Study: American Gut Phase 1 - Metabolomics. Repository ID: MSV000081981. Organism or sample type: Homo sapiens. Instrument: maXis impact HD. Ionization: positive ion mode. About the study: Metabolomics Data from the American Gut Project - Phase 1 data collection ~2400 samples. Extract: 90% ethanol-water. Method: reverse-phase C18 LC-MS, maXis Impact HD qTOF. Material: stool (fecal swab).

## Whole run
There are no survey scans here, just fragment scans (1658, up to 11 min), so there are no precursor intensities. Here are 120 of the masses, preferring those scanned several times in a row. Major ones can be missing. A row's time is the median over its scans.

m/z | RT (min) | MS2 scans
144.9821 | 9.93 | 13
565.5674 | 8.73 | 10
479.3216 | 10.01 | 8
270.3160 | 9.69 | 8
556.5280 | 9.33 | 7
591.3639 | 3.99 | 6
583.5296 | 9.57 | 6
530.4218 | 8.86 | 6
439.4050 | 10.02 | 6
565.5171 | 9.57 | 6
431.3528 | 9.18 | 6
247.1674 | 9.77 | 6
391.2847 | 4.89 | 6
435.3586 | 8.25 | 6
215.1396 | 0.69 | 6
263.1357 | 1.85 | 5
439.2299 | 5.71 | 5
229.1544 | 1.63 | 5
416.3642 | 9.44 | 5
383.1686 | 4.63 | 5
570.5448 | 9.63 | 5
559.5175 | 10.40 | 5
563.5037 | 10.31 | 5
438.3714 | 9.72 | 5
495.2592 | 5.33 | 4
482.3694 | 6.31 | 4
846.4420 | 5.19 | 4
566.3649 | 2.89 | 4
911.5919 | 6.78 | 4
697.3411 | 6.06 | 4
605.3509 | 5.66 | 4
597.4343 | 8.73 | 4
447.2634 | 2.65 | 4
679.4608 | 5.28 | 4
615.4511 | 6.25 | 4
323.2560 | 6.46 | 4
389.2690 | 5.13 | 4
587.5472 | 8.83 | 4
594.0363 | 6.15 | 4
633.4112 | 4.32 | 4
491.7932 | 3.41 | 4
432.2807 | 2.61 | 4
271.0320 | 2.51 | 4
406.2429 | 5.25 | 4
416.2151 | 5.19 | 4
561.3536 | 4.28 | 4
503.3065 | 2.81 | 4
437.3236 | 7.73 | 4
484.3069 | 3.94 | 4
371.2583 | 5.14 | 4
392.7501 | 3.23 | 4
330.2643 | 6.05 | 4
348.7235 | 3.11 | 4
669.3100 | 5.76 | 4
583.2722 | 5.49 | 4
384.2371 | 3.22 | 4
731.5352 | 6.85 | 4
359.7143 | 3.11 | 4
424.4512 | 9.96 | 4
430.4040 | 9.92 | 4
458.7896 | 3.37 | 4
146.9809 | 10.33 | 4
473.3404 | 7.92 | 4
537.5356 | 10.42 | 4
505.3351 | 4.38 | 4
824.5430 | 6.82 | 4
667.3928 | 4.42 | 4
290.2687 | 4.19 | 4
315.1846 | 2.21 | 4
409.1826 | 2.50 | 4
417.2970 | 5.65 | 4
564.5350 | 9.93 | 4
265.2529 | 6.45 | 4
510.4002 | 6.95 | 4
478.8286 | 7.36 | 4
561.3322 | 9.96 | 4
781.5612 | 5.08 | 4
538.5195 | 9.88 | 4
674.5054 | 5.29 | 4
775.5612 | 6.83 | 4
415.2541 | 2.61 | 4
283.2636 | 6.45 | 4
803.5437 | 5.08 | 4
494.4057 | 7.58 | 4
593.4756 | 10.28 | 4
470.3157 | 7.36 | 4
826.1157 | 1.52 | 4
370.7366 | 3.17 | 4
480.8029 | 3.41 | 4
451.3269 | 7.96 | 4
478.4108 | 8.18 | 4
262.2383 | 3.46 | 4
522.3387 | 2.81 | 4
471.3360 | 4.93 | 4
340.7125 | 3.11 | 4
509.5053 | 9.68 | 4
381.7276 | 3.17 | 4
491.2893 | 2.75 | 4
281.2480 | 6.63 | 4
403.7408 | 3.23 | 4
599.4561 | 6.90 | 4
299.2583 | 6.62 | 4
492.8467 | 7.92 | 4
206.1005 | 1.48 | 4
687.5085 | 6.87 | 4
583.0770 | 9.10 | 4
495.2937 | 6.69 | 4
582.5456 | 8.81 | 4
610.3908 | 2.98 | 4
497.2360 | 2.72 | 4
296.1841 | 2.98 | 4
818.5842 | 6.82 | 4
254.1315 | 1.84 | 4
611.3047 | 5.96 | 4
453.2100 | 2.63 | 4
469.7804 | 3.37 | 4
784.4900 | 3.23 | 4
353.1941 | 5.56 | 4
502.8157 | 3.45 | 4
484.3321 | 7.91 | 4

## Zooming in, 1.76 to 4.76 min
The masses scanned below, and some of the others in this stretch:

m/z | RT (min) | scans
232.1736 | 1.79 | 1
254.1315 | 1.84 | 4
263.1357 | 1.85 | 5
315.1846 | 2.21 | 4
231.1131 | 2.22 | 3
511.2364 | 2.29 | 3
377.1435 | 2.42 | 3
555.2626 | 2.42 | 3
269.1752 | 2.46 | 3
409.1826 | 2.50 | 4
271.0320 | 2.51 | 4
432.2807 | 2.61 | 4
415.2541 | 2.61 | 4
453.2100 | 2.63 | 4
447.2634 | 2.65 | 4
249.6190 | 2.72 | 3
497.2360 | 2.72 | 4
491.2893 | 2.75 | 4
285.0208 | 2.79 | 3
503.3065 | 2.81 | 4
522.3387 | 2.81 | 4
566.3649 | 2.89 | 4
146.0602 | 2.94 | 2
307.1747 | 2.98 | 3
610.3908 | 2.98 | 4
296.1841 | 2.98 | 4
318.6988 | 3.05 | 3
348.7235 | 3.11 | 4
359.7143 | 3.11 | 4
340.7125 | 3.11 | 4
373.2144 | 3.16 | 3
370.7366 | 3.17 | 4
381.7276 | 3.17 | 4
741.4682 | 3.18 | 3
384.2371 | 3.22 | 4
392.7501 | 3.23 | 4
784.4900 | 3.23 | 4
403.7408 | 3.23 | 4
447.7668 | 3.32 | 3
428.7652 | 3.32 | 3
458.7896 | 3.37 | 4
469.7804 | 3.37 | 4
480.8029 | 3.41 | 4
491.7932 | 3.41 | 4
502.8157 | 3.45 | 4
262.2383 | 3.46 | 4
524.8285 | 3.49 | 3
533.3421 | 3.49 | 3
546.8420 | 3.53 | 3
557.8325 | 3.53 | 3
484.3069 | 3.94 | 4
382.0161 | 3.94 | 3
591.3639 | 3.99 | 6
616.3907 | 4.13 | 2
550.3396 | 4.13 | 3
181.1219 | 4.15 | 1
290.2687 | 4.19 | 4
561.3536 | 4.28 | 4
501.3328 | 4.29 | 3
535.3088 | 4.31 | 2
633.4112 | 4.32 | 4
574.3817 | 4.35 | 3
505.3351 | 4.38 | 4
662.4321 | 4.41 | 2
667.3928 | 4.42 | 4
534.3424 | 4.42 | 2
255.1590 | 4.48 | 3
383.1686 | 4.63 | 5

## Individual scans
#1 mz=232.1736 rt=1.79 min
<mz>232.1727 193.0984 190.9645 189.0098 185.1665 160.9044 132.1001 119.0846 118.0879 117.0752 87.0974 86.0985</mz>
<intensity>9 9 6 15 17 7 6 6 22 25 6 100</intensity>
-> Composition C11H23N2O3+; not identified further. What was isolated is the M+1 isotope of that ion.

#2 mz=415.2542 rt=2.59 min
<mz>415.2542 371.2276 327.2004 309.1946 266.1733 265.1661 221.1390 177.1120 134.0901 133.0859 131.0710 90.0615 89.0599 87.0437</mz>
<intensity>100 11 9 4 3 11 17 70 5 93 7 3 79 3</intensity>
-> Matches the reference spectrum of Nonaethylene glycol. Formula C18H38O10, ion [M+H]+, structure OCCOCCOCCOCCOCCOCCOCCOCCOCCO. Class: Organic oxygen compounds / Organooxygen compounds.
Peak formulas, by exact mass: 87.0437 C4H7O2+; 89.0599 C4H9O2+ (piece *CCOCCO); 131.0710 C6H11O3+; 133.0859 C6H13O3+ (piece *CCOCCOCCO); 177.1120 C8H17O4+ (piece *CCOCCOCCOCCO); 221.1390 C10H21O5+ (piece *CCOCCOCCOCCOCCO); 327.2004 C14H31O8+ (piece *OCCOCCOCCOCCOCCOCCOCCO); 371.2276 C16H35O9+ (C2H4O lost); 415.2542 C18H39O10+ (precursor)

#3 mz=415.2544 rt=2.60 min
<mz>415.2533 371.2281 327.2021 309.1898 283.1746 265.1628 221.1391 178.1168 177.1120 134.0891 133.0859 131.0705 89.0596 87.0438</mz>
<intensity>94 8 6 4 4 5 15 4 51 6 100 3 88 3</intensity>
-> Neutral formula C18H38O10 ([M+H]+); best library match Nonaethylene glycol, SMILES OCCOCCOCCOCCOCCOCCOCCOCCOCCO. (Organooxygen compounds).
Peak formulas, by exact mass: 87.0438 C4H7O2+; 89.0596 C4H9O2+ (piece *CCOCCO); 131.0705 C6H11O3+; 133.0859 C6H13O3+ (piece *CCOCCOCCO); 177.1120 C8H17O4+ (piece *CCOCCOCCOCCO); 221.1391 C10H21O5+ (piece *CCOCCOCCOCCOCCO); 265.1628 C12H25O6+ (piece *CCOCCOCCOCCOCCOCCO); 283.1746 C12H27O7+ (piece *OCCOCCOCCOCCOCCOCCO); 309.1898 C14H29O7+ (piece *CCOCCOCCOCCOCCOCCOCCO); 327.2021 C14H31O8+ (piece *OCCOCCOCCOCCOCCOCCOCCO); 371.2281 C16H35O9+ (C2H4O lost); 415.2533 C18H39O10+ (precursor)

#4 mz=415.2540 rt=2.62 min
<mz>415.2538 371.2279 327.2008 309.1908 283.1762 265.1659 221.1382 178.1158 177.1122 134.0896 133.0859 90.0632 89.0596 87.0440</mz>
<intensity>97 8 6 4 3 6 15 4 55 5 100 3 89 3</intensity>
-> Putatively Nonaethylene glycol (C18H38O10, [M+H]+): OCCOCCOCCOCCOCCOCCOCCOCCOCCO. (Organic oxygen compounds / Organooxygen compounds).
Peak formulas, by exact mass: 87.0440 C4H7O2+; 89.0596 C4H9O2+ (piece *CCOCCO); 133.0859 C6H13O3+ (piece *CCOCCOCCO); 177.1122 C8H17O4+ (piece *CCOCCOCCOCCO); 221.1382 C10H21O5+ (piece *CCOCCOCCOCCOCCO); 283.1762 C12H27O7+ (piece *OCCOCCOCCOCCOCCOCCO); 309.1908 C14H29O7+ (piece *CCOCCOCCOCCOCCOCCOCCO); 327.2008 C14H31O8+ (piece *OCCOCCOCCOCCOCCOCCOCCO); 371.2279 C16H35O9+ (C2H4O lost); 415.2538 C18H39O10+ (precursor)

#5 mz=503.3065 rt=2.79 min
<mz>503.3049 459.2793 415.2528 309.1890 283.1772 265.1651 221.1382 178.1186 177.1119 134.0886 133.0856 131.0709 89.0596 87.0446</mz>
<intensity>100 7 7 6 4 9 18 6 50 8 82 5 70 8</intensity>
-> Neutral formula C22H46O12 ([M+H]+); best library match undecaethylene glycol, SMILES OCCOCCOCCOCCOCCOCCOCCOCCOCCOCCOCCO. Class: Organic oxygen compounds > Organooxygen compounds.
Peak formulas, by exact mass: 87.0446 C4H7O2+; 89.0596 C4H9O2+ (piece *CCOCCO); 131.0709 C6H11O3+; 133.0856 C6H13O3+ (piece *CCOCCOCCO); 177.1119 C8H17O4+ (piece *CCOCCOCCOCCO); 221.1382 C10H21O5+ (piece *CCOCCOCCOCCOCCO); 265.1651 C12H25O6+ (piece *CCOCCOCCOCCOCCOCCO); 503.3049 C22H47O12+ (precursor)

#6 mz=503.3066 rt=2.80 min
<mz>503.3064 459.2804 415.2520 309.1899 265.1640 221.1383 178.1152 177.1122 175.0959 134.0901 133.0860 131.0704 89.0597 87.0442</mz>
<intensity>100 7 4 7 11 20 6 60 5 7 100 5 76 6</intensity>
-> Neutral formula C22H46O12 ([M+H]+); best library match undecaethylene glycol, SMILES OCCOCCOCCOCCOCCOCCOCCOCCOCCOCCOCCO. (Organic oxygen compounds > Organooxygen compounds).
Peak formulas, by exact mass: 87.0442 C4H7O2+; 89.0597 C4H9O2+ (piece *CCOCCO); 131.0704 C6H11O3+; 133.0860 C6H13O3+ (piece *CCOCCOCCO); 175.0959 C8H15O4+; 177.1122 C8H17O4+ (piece *CCOCCOCCOCCO); 221.1383 C10H21O5+ (piece *CCOCCOCCOCCOCCO); 265.1640 C12H25O6+ (piece *CCOCCOCCOCCOCCOCCO); 459.2804 C20H43O11+ (C2H4O lost); 503.3064 C22H47O12+ (precursor)

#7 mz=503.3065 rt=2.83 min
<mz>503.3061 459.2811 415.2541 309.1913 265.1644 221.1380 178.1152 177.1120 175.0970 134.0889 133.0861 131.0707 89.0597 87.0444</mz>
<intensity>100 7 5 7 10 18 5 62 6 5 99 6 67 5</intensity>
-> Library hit: undecaethylene glycol; C22H46O12; [M+H]+; OCCOCCOCCOCCOCCOCCOCCOCCOCCOCCOCCO. Belongs to Organooxygen compounds.
Peak formulas, by exact mass: 87.0444 C4H7O2+; 89.0597 C4H9O2+ (piece *CCOCCO); 131.0707 C6H11O3+; 133.0861 C6H13O3+ (piece *CCOCCOCCO); 175.0970 C8H15O4+; 177.1120 C8H17O4+ (piece *CCOCCOCCOCCO); 221.1380 C10H21O5+ (piece *CCOCCOCCOCCOCCO); 265.1644 C12H25O6+ (piece *CCOCCOCCOCCOCCOCCO); 459.2811 C20H43O11+ (C2H4O lost); 503.3061 C22H47O12+ (precursor)

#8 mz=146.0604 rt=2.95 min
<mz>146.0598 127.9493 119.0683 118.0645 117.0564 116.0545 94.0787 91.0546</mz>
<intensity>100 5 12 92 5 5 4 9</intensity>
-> Composition C9H8NO+; not identified further. Confidence 1.00.
Peak formulas, by exact mass: 91.0546 C7H7+ (C2HNO lost); 118.0645 C8H8N+ (CO lost); 146.0598 C9H8NO+ (precursor)

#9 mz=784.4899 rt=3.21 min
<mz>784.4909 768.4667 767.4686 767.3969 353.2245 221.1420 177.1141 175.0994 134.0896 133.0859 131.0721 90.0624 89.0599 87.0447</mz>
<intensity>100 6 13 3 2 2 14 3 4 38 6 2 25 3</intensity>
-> Composition C34H74NO18+; not identified further. Confidence 0.93. Class: Organooxygen compounds.
Peak formulas, by exact mass: 87.0447 C4H7O2+; 89.0599 C4H9O2+; 133.0859 C6H13O3+; 177.1141 C11H15NO+•; 353.2245 C27H29+; 784.4909 C34H74NO18+ (precursor)

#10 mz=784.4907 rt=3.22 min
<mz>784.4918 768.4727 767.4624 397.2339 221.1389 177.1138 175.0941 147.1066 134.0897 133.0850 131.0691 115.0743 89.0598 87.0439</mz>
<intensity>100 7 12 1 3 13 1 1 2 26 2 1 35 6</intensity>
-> Composition C34H74NO18+; not identified further. Confidence 0.93. Class: Organooxygen compounds.
Peak formulas, by exact mass: 87.0439 C4H7O2+; 89.0598 C4H9O2+; 131.0691 C6H11O3+; 133.0850 C6H13O3+; 177.1138 C11H15NO+•; 221.1389 C10H21O5+; 767.4624 C34H71O18+ (NH3 lost); 784.4918 C34H74NO18+ (precursor)

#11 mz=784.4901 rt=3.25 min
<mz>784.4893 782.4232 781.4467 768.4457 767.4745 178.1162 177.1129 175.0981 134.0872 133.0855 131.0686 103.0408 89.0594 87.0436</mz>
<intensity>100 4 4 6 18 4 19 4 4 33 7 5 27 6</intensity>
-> Best structure, with high confidence: HO-PEG17-OH, OCCOCCOCCOCCOCCOCCOCCOCCOCCOCCOCCOCCOCCOCCOCCOCCOCCO (C34H70O18, [M+NH4]+). Confidence 0.98. Class: Organooxygen compounds.
Peak formulas, by exact mass: 87.0436 C4H7O2+; 89.0594 C4H9O2+ (piece *CCOCCO); 133.0855 C6H13O3+ (piece *CCOCCOCCO); 175.0981 C11H13NO+•; 177.1129 C8H17O4+ (piece *CCOCCOCCOCCO); 784.4893 C34H74NO18+ (precursor)
Chance of each structure for C34H70O18 [M+NH4]+: HO-PEG17-OH, OCCOCCOCCOCCOCCOCCOCCOCCOCCOCCOCCOCCOCCOCCOCCOCCOCCO, p=98%; not listed, p=2%

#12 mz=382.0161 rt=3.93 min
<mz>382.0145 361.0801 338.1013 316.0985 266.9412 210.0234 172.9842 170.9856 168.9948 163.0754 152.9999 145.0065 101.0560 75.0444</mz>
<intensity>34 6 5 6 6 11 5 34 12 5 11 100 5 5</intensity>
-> C14H12N3O6S2+; most likely C14H11N3O6S2 as [M+H]+. No structure assigned. Confidence 0.91. Class: Benzothiazines.
Peak formulas, by exact mass: 145.0065 C4H5N2O2S+; 152.9999 C7H5O2S+; 168.9948 C7H5O3S+; 170.9856 C5H3N2O3S+; 172.9842 C5H5N2OS2+; 382.0145 C14H12N3O6S2+ (precursor)

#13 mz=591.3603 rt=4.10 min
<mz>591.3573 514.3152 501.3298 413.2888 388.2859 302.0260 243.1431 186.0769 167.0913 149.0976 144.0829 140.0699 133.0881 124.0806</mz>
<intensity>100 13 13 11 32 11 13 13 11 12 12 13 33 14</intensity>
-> Formula: undetermined. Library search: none.

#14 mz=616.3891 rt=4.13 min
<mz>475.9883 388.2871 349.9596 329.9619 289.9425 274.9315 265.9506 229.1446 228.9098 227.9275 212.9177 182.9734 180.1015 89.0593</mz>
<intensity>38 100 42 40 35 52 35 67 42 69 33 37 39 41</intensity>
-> Best ion formula, uncertain: C28H58NO13+. A better scan would help confirm this. Much of the strong signal is not assigned to this ion.

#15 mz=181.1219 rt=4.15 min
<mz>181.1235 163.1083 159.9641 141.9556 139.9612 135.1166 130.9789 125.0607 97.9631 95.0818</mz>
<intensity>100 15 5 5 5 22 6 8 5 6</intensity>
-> Losses from the precursor: CH2O2 to 135.1166. By mass alone: 135.1166 C10H15+. Formula: undetermined. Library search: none.

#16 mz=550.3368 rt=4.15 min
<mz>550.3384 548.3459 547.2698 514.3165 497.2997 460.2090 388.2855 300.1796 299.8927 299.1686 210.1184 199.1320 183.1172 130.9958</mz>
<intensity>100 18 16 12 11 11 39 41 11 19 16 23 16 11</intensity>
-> Best ion formula, uncertain: C30H48NO8+.

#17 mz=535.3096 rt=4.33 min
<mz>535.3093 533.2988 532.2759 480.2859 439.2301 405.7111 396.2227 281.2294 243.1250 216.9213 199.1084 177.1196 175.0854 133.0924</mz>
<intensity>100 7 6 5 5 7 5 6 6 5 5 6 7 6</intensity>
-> Composition C24H48NaO11+; not identified further. This ion alone may not settle the call.

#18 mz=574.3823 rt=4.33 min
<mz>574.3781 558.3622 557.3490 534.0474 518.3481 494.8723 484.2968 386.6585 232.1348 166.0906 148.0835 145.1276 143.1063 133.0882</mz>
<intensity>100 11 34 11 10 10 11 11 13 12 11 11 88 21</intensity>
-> Composition C26H56NO12+; not identified further. A better scan would help confirm this.

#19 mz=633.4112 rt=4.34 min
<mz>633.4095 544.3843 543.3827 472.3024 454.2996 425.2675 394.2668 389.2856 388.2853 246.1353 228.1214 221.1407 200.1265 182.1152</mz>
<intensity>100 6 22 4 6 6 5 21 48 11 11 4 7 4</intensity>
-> Formula: undetermined. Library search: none.

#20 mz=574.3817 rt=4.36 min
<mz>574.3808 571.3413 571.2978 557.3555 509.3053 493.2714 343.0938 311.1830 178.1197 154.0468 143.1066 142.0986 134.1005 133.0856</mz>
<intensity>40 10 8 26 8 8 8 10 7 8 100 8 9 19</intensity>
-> Best ion formula, uncertain: C26H56NO12+. A better scan would help confirm this. Confidence 0.89.
Peak formulas, by exact mass: 133.0856 C6H13O3+; 143.1066 C8H15O2+; 311.1830 C17H27O5+; 557.3555 C26H53O12+ (NH3 lost); 574.3808 C26H56NO12+ (precursor)

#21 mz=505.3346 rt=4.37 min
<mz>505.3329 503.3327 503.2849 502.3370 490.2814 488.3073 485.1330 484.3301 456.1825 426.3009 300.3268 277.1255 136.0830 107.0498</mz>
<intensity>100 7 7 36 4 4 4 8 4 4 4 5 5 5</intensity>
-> Best ion formula, uncertain: C24H50NaO9+. This ion alone may not settle the call.

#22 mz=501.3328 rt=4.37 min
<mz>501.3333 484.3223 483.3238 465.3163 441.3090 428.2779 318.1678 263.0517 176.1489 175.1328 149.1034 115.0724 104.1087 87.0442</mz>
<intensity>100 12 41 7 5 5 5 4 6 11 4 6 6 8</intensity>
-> Best ion formula, uncertain: C29H45N2O5+. Confidence 0.57.
Peak formulas, by exact mass: 87.0442 C4H7O2+; 175.1328 C9H19O3+; 318.1678 C18H24NO4+; 428.2779 C26H38NO4+ (C3H7NO lost); 441.3090 C27H41N2O3+ (C2H4O2 lost); 483.3238 C29H43N2O4+ (H2O lost); 501.3333 C29H45N2O5+ (precursor)

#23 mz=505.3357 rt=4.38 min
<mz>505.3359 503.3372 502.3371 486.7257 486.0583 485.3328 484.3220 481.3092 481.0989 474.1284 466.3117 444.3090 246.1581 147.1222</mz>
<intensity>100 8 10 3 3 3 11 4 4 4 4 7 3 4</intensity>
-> Best ion formula, uncertain: C24H50NaO9+. This ion alone may not settle the call.

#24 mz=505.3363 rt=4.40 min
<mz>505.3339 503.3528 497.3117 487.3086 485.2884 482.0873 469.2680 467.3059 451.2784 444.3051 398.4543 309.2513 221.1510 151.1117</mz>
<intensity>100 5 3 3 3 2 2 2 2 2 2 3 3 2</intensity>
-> Best ion formula, uncertain: C24H50NaO9+. This ion alone may not settle the call.

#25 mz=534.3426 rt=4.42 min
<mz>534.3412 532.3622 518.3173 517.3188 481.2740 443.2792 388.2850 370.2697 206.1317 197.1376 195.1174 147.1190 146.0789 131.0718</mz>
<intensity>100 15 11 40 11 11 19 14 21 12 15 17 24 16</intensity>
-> Losses from the precursor: C3H9NO2 to 443.2792, C6H10O4 to 388.2850. Formula: undetermined. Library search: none.

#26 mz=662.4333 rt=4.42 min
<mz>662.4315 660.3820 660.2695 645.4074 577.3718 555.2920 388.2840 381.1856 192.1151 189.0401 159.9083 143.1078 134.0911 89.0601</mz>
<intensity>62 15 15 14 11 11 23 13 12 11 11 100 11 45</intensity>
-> Composition C30H64NO14+; not identified further. A better scan would help confirm this.

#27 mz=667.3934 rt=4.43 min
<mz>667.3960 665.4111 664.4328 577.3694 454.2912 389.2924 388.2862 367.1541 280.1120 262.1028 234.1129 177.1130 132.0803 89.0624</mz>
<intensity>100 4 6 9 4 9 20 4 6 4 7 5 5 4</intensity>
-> By mass alone: 132.0803 C9H10N+. Formula: undetermined. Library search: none.

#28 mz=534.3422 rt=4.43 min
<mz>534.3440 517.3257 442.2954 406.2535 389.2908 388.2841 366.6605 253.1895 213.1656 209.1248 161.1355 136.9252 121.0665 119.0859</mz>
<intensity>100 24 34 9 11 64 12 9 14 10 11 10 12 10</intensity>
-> Losses from the precursor: C6H10O4 to 388.2841. By mass alone: 119.0859 C9H11+. Formula: undetermined. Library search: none.

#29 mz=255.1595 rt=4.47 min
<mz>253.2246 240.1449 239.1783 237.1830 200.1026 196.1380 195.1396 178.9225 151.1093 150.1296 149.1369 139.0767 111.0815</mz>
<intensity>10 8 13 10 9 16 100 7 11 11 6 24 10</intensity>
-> Best ion formula, uncertain: C14H23O4+. A better scan would help confirm this.

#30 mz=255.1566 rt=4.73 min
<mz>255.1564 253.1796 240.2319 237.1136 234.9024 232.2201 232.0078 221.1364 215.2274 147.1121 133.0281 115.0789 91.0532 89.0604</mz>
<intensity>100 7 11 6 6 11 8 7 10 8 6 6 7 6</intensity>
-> Composition C12H24NaO4+; not identified further. A better scan would help confirm this.

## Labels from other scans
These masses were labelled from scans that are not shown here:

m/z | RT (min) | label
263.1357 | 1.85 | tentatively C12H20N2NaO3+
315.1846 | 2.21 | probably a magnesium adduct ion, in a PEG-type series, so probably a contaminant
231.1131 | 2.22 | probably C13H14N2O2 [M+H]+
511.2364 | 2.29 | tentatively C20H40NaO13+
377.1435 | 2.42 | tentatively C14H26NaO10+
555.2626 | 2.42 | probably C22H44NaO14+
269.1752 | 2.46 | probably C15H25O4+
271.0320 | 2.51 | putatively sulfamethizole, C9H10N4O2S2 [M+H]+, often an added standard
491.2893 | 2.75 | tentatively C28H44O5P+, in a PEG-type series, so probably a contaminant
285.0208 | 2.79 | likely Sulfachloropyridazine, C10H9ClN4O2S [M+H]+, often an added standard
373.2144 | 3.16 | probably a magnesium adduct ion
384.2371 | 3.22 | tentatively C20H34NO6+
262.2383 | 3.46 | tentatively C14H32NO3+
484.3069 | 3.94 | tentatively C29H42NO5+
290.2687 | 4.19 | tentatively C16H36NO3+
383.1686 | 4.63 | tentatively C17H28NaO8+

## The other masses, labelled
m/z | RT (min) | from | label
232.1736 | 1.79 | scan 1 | perhaps an isotope peak of C11H23N2O3+
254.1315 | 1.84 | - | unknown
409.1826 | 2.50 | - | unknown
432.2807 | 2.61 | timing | probably [M+NH4]+ of the molecule that gives 415.2541 (putatively Nonaethylene glycol), usually a lab contaminant
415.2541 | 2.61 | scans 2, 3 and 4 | putatively Nonaethylene glycol, C18H38O10 [M+H]+, usually a lab contaminant
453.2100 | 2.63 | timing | probably [M+K]+ of the molecule that gives 415.2541 (putatively Nonaethylene glycol), usually a lab contaminant
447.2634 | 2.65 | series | probably an ethoxylated polymer, in a series 44.026 Da apart in neutral mass
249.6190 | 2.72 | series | probably an ethoxylated polymer, in a series 44.026 Da apart in neutral mass
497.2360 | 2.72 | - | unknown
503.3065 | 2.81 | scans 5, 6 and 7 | putatively undecaethylene glycol, C22H46O12 [M+H]+, usually a lab contaminant
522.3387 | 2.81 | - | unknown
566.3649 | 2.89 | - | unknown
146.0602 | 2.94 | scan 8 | C9H8NO+
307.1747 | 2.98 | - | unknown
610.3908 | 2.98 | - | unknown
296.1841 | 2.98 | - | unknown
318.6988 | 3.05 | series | probably an ethoxylated polymer, in a series 44.026 Da apart in neutral mass
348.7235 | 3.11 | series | probably an ethoxylated polymer, in a series 44.026 Da apart in neutral mass
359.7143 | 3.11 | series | probably an ethoxylated polymer, in a series 44.026 Da apart in neutral mass
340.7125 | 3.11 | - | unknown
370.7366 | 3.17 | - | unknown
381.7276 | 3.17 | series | probably an ethoxylated polymer, in a series 44.026 Da apart in neutral mass
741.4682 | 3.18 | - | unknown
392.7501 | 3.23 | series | probably an ethoxylated polymer, in a series 44.026 Da apart in neutral mass
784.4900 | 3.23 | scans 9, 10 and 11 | HO-PEG17-OH, C34H70O18 [M+NH4]+, usually a lab contaminant
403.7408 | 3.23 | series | probably an ethoxylated polymer, in a series 44.026 Da apart in neutral mass
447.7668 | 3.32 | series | probably an ethoxylated polymer, in a series 44.026 Da apart in neutral mass
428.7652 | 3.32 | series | probably an ethoxylated polymer, in a series 44.026 Da apart in neutral mass
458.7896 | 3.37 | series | probably an ethoxylated polymer, in a series 44.026 Da apart in neutral mass
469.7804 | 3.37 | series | probably an ethoxylated polymer, in a series 44.026 Da apart in neutral mass
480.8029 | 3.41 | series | probably an ethoxylated polymer, in a series 44.026 Da apart in neutral mass
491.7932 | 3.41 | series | probably an ethoxylated polymer, in a series 44.026 Da apart in neutral mass
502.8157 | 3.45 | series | probably an ethoxylated polymer, in a series 44.026 Da apart in neutral mass
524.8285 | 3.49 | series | probably an ethoxylated polymer, in a series 44.026 Da apart in neutral mass
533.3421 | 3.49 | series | probably an ethoxylated polymer, in a series 44.026 Da apart in neutral mass
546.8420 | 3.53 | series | probably an ethoxylated polymer, in a series 44.026 Da apart in neutral mass
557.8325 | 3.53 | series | probably an ethoxylated polymer, in a series 44.026 Da apart in neutral mass
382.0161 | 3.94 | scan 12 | probably C14H11N3O6S2 [M+H]+
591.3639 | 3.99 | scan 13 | unknown
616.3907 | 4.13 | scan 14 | tentatively C28H58NO13+ (the spectrum may be mixed)
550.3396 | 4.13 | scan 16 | tentatively C30H48NO8+
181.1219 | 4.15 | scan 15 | unknown
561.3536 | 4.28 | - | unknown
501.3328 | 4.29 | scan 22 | tentatively C29H45N2O5+
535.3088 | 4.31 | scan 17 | probably C24H48NaO11+
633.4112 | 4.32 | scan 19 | unknown
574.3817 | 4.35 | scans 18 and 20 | probably C26H56NO12+
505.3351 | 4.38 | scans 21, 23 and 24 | tentatively C24H50NaO9+
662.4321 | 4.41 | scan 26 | probably C30H64NO14+
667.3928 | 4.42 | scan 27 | unknown
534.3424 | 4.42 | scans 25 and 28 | unknown
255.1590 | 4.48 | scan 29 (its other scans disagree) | tentatively C14H23O4+

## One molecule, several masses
- At 2.61 min, 3 masses probably come from one molecule, putatively Nonaethylene glycol (C18H38O10), usually a lab contaminant: 415.2541 [M+H]+, 432.2807 [M+NH4]+ and 453.2100 [M+K]+.